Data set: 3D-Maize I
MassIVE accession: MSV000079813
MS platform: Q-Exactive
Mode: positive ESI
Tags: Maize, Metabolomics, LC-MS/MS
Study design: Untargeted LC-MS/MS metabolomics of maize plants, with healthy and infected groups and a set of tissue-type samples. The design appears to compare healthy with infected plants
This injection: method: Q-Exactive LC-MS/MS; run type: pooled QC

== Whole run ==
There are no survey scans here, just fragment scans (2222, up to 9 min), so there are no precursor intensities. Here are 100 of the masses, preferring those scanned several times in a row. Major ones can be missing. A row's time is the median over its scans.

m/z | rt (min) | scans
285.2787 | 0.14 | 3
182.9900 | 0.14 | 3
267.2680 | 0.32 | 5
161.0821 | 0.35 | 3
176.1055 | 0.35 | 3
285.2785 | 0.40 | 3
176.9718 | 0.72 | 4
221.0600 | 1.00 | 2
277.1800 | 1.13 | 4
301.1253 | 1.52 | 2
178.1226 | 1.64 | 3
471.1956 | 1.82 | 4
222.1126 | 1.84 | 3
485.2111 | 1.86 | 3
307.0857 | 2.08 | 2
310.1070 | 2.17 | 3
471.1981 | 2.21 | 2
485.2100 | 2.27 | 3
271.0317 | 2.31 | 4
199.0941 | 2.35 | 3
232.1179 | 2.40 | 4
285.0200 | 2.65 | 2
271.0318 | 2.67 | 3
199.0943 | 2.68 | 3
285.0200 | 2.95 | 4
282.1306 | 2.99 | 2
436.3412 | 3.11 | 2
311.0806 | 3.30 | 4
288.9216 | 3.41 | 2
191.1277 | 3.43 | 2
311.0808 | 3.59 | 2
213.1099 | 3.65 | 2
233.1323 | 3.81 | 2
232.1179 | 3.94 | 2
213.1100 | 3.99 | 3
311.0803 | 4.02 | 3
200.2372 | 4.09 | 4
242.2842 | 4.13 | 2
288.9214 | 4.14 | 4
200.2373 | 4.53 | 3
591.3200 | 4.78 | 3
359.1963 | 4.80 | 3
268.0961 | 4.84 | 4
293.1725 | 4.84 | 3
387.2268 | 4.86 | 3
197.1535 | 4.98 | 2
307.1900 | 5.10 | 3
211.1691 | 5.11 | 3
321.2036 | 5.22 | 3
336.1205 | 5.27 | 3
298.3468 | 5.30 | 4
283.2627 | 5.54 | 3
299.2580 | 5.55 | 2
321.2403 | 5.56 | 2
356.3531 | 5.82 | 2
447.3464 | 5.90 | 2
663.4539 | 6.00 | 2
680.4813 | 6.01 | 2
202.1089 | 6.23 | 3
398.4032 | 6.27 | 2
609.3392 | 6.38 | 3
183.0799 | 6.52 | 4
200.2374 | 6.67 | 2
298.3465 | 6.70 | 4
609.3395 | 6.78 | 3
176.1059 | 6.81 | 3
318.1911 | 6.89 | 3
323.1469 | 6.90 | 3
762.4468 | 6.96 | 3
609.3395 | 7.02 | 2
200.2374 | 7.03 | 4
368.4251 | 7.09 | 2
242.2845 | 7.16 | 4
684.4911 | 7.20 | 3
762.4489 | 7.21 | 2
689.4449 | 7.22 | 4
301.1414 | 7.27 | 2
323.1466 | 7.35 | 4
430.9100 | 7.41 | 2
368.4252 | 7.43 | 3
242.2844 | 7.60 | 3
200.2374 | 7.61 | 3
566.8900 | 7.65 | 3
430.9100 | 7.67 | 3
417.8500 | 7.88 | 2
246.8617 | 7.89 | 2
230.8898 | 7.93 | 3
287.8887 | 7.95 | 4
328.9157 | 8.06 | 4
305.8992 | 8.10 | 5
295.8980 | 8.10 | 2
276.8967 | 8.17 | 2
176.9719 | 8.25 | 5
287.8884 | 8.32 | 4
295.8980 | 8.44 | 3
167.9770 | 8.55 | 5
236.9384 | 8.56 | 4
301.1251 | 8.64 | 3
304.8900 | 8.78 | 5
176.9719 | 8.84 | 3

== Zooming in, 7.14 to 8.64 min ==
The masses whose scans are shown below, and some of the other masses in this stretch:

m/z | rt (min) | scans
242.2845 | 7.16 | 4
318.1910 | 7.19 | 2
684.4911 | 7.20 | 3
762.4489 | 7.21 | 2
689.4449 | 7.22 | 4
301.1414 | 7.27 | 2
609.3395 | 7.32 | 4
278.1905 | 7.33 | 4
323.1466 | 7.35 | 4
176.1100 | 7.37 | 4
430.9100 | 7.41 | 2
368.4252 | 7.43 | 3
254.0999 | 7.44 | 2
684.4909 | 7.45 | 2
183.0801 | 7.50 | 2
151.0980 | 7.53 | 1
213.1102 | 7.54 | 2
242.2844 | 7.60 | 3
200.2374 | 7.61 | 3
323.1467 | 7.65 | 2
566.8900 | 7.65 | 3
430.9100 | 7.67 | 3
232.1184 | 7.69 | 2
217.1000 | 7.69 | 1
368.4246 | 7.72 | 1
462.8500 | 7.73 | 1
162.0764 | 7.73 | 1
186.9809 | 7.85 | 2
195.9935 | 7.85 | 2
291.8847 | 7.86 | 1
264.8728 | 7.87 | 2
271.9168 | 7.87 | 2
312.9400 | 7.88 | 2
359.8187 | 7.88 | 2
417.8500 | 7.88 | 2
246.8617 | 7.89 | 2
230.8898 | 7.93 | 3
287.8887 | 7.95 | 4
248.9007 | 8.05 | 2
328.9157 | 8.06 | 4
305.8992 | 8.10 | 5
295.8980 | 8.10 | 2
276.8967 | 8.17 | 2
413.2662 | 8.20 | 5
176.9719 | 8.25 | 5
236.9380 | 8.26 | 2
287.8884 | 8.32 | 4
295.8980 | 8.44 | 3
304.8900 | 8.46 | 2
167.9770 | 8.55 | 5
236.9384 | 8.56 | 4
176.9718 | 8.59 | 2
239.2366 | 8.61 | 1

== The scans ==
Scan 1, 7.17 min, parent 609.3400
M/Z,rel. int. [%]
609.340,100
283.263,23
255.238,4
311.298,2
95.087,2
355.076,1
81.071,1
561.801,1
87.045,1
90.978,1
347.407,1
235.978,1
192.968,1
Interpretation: Tentative composition C34H50NaO8+. This scan alone may not settle the call.

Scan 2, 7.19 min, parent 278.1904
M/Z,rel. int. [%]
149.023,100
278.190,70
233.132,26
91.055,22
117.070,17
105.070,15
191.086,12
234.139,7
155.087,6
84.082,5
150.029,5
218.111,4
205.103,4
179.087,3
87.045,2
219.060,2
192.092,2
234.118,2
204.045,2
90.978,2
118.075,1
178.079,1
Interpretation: Ion formula C20H24N+; adduct and structure open.

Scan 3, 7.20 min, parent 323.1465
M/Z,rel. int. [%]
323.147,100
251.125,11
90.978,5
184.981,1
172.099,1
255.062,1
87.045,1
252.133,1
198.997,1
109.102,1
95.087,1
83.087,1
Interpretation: Tentative composition C15H24NaO6+. This scan alone may not settle the call.
Assigned peaks:
  m/z 323.147 precursor
  m/z 251.125 C12H20NaO4+ loss of C3H4O2
  m/z 109.102 C8H13+
  m/z 95.087 C7H11+
  m/z 87.045 C4H7O2+
Ranked candidates for C15H24O6 [M+Na]+:
  17% 2-[2-(2-prop-2-enoyloxypropoxy)propoxy]propyl prop-2-enoate, C=CC(=O)OCC(C)OCC(C)OCC(C)OC(=O)C=C
  5% C=CC(=O)OC(C)COCC(C)OCC(C)OC(=O)C=C
  78% not listed

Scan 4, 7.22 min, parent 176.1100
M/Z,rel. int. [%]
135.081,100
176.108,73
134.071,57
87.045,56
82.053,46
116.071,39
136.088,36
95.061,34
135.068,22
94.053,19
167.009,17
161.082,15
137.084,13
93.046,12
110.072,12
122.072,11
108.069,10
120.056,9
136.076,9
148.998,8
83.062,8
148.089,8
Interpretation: No formula scored well. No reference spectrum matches.

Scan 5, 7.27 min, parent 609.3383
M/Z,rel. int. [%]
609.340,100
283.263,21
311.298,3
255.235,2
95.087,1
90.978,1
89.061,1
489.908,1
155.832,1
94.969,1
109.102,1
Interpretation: Tentative composition C34H50NaO8+. This scan alone may not settle the call.

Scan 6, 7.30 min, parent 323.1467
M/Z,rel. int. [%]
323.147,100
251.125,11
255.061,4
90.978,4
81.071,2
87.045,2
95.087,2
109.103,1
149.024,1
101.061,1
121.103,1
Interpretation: C15H24NaO6+; most likely C15H24O6 as [M+Na]+. No structure assigned.
Assigned peaks:
  m/z 323.147 precursor
  m/z 251.125 C12H20NaO4+ loss of C3H4O2
  m/z 149.024 C8H5O3+
  m/z 101.061 C5H9O2+
  m/z 81.071 C6H9+
Ranked candidates for C15H24O6 [M+Na]+:
  17% 2-[2-(2-prop-2-enoyloxypropoxy)propoxy]propyl prop-2-enoate, C=CC(=O)OCC(C)OCC(C)OCC(C)OC(=O)C=C
  5% 3-[3-(3-prop-2-enoyloxypropoxy)propoxy]propyl prop-2-enoate, C=CC(=O)OCCCOCCCOCCCOC(=O)C=C
  5% C=CC(=O)OCCOC(=O)CCCCCCCCC(=O)O (in silico)
  4% 8-oxo-8-(4-prop-2-enoyloxybutoxy)octanoic acid, C=CC(=O)OCCCCOC(=O)CCCCCCC(=O)O
  4% C=CC(=O)OC(C)COCC(C)OCC(C)OC(=O)C=C
  65% not listed

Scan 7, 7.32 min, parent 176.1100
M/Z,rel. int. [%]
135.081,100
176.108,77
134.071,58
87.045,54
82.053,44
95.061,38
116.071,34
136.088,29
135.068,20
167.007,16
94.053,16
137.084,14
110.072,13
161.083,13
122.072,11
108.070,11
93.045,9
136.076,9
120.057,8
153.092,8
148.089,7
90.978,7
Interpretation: No formula scored well. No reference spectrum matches.

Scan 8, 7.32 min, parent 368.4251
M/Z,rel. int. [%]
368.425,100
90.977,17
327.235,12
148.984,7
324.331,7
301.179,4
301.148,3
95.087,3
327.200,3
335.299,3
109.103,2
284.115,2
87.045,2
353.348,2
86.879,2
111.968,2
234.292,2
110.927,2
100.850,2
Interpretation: Tentative composition C25H54N+. This scan alone may not settle the call.

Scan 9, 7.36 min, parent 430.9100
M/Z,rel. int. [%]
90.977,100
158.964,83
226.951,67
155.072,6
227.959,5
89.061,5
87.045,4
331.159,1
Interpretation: Reads as salt cluster ion.

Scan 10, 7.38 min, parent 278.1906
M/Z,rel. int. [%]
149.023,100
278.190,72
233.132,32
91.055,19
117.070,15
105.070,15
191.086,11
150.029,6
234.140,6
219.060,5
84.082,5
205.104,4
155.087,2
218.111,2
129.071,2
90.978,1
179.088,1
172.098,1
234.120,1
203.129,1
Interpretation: Ion formula C20H24N+; adduct and structure open.

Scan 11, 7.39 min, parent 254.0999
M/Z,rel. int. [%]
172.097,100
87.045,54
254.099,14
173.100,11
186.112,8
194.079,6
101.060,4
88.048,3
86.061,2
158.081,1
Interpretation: [M+Na]+ of C10H17NO5; best candidate, uncertain: 2-[acetyl(2-acetyloxyethyl)amino]ethyl acetate, CC(=O)OCCN(CCOC(C)=O)C(C)=O. Class: Carboxylic acids and derivatives.
Assigned peaks:
  m/z 254.099 precursor
  m/z 194.079 C8H13NNaO3+ loss of C2H4O2
  m/z 186.112 C9H16NO3+ loss of CHNaO2
  m/z 172.097 C8H14NO3+ loss of C2H3NaO2
  m/z 101.060 C5H9O2+
  m/z 87.045 C4H7O2+
Ranked candidates for C10H17NO5 [M+Na]+:
  65% 2-[acetyl(2-acetyloxyethyl)amino]ethyl acetate, CC(=O)OCCN(CCOC(C)=O)C(C)=O
  35% not listed

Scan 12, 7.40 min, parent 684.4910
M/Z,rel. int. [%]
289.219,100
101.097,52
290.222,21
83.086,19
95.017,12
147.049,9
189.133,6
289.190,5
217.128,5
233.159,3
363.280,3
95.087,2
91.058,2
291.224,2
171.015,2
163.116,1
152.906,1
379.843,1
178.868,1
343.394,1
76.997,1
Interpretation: Low-mass fragments fit 101.097 C6H13O+, 83.086 C6H11+. No formula scored well. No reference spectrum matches.

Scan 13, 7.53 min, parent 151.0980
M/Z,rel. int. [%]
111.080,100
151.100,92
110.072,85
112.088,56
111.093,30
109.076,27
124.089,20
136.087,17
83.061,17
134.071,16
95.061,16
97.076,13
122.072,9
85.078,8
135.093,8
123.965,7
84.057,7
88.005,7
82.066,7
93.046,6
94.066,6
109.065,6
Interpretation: Precursor loses NH3 to 134.071, HCN to 124.089. Ranked ion formulas (unconfirmed): C7H11N4+ 0.86. Assuming C7H11N4+: fragments: 134.071 C7H8N3+, 122.072 C6H8N3+, 112.088 C5H10N3+, 110.072 C5H8N3+, 109.076 C6H9N2+, 97.076 C5H9N2+, 95.061 C5H7N2+, 94.066 C6H8N+, 83.061 C4H7N2+, 82.066 C5H8N+. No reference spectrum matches.

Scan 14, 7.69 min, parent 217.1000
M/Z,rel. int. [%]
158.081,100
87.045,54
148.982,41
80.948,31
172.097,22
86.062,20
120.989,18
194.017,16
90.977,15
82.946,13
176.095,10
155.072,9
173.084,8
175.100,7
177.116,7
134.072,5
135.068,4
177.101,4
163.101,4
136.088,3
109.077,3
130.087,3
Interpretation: Low-mass fragments fit 87.045 C4H7O2+. No formula scored well. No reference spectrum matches.

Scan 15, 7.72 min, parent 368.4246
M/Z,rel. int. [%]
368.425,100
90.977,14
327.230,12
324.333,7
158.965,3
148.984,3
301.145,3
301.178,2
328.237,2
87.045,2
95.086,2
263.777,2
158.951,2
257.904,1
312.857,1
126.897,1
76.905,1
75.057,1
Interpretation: Tentative composition C25H54N+. This scan alone may not settle the call.

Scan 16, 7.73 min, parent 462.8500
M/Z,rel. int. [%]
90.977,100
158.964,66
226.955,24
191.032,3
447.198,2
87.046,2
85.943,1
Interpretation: Probably not a sample metabolite as such: salt cluster ion, C4H8O10Cl2Na6K+.

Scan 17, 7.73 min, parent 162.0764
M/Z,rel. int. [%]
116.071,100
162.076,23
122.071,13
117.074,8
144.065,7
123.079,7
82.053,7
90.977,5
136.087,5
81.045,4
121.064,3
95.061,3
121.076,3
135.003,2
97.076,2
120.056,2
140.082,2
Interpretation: C6H12NO4+; most likely C6H11NO4 as [M+H]+. No structure assigned. Class: Carboxylic acids and derivatives.
Assigned peaks:
  m/z 162.076 precursor
  m/z 144.065 C6H10NO3+ loss of H2O
  m/z 116.071 C5H10NO2+ loss of CH2O2

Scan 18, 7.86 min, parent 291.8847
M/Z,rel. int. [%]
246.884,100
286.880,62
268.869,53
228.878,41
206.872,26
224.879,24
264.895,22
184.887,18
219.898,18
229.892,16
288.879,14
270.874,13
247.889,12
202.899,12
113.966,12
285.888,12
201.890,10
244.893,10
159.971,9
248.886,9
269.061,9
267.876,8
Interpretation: Reads as inorganic or metal-containing ion.

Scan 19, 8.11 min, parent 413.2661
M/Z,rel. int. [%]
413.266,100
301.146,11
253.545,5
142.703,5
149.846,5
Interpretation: Ion formula C24H38NaO4+; adduct and structure open. This scan alone may not settle the call.

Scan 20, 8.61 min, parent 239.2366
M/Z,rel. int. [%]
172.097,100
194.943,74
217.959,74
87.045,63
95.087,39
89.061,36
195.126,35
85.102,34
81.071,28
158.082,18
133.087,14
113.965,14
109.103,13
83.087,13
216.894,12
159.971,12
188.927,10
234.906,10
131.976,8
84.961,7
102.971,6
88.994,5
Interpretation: Tentative composition C16H31O+. This spectrum alone may not be enough to confirm it. Some main peaks are unassigned, so the spectrum may be mixed.

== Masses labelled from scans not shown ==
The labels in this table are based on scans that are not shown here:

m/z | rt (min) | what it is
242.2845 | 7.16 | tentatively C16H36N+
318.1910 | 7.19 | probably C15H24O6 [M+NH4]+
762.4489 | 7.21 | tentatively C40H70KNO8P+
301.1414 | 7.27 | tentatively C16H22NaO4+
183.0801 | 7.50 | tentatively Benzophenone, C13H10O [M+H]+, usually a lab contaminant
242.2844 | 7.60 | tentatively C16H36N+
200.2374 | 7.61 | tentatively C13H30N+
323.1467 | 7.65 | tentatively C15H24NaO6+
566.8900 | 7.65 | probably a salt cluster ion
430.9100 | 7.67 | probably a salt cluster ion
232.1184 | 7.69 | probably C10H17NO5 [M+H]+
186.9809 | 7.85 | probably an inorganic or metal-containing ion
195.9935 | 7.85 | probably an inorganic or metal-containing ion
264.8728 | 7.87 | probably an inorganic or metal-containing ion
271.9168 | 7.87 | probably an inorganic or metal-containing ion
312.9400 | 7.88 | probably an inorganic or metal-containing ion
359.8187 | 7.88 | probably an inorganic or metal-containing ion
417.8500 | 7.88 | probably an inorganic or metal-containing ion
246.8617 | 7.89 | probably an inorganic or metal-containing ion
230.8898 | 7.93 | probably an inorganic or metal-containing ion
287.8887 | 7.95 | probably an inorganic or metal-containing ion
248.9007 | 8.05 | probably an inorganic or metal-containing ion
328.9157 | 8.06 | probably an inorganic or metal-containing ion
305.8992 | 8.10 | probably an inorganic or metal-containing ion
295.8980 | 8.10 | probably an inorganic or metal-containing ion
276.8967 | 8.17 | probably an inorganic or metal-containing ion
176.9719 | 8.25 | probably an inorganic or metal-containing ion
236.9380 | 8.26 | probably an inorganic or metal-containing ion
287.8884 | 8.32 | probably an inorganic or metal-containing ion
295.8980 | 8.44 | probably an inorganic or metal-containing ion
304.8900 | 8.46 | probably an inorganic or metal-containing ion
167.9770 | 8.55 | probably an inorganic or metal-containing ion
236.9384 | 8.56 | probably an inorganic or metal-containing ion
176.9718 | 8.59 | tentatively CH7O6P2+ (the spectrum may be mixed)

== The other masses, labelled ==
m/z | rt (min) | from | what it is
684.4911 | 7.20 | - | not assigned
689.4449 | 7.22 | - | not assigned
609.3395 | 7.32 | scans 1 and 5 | tentatively C34H50NaO8+
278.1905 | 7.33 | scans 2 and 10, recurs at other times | probably C20H24N+ (perhaps background, or a peak's tail)
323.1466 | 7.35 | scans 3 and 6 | probably C15H24O6 [M+Na]+
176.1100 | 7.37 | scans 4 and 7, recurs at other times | not assigned (perhaps background, or a peak's tail)
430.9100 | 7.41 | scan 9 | probably a salt cluster ion
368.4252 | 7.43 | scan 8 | tentatively C25H54N+
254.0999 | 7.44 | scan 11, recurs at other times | tentatively 2-[acetyl(2-acetyloxyethyl)amino]ethyl acetate, C10H17NO5 [M+Na]+, usually a lab contaminant (perhaps background, or a peak's tail)
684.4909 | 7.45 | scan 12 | not assigned
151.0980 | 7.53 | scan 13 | not assigned
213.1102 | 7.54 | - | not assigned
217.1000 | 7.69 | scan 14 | not assigned
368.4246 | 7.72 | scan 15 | tentatively C25H54N+
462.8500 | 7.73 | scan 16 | probably a salt cluster ion
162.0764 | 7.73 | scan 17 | probably C6H11NO4 [M+H]+
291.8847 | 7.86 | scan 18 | probably an inorganic or metal-containing ion
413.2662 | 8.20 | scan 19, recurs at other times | probably C24H38NaO4+ (perhaps background, or a peak's tail)
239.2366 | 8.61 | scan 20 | tentatively C16H31O+ (the spectrum may be mixed)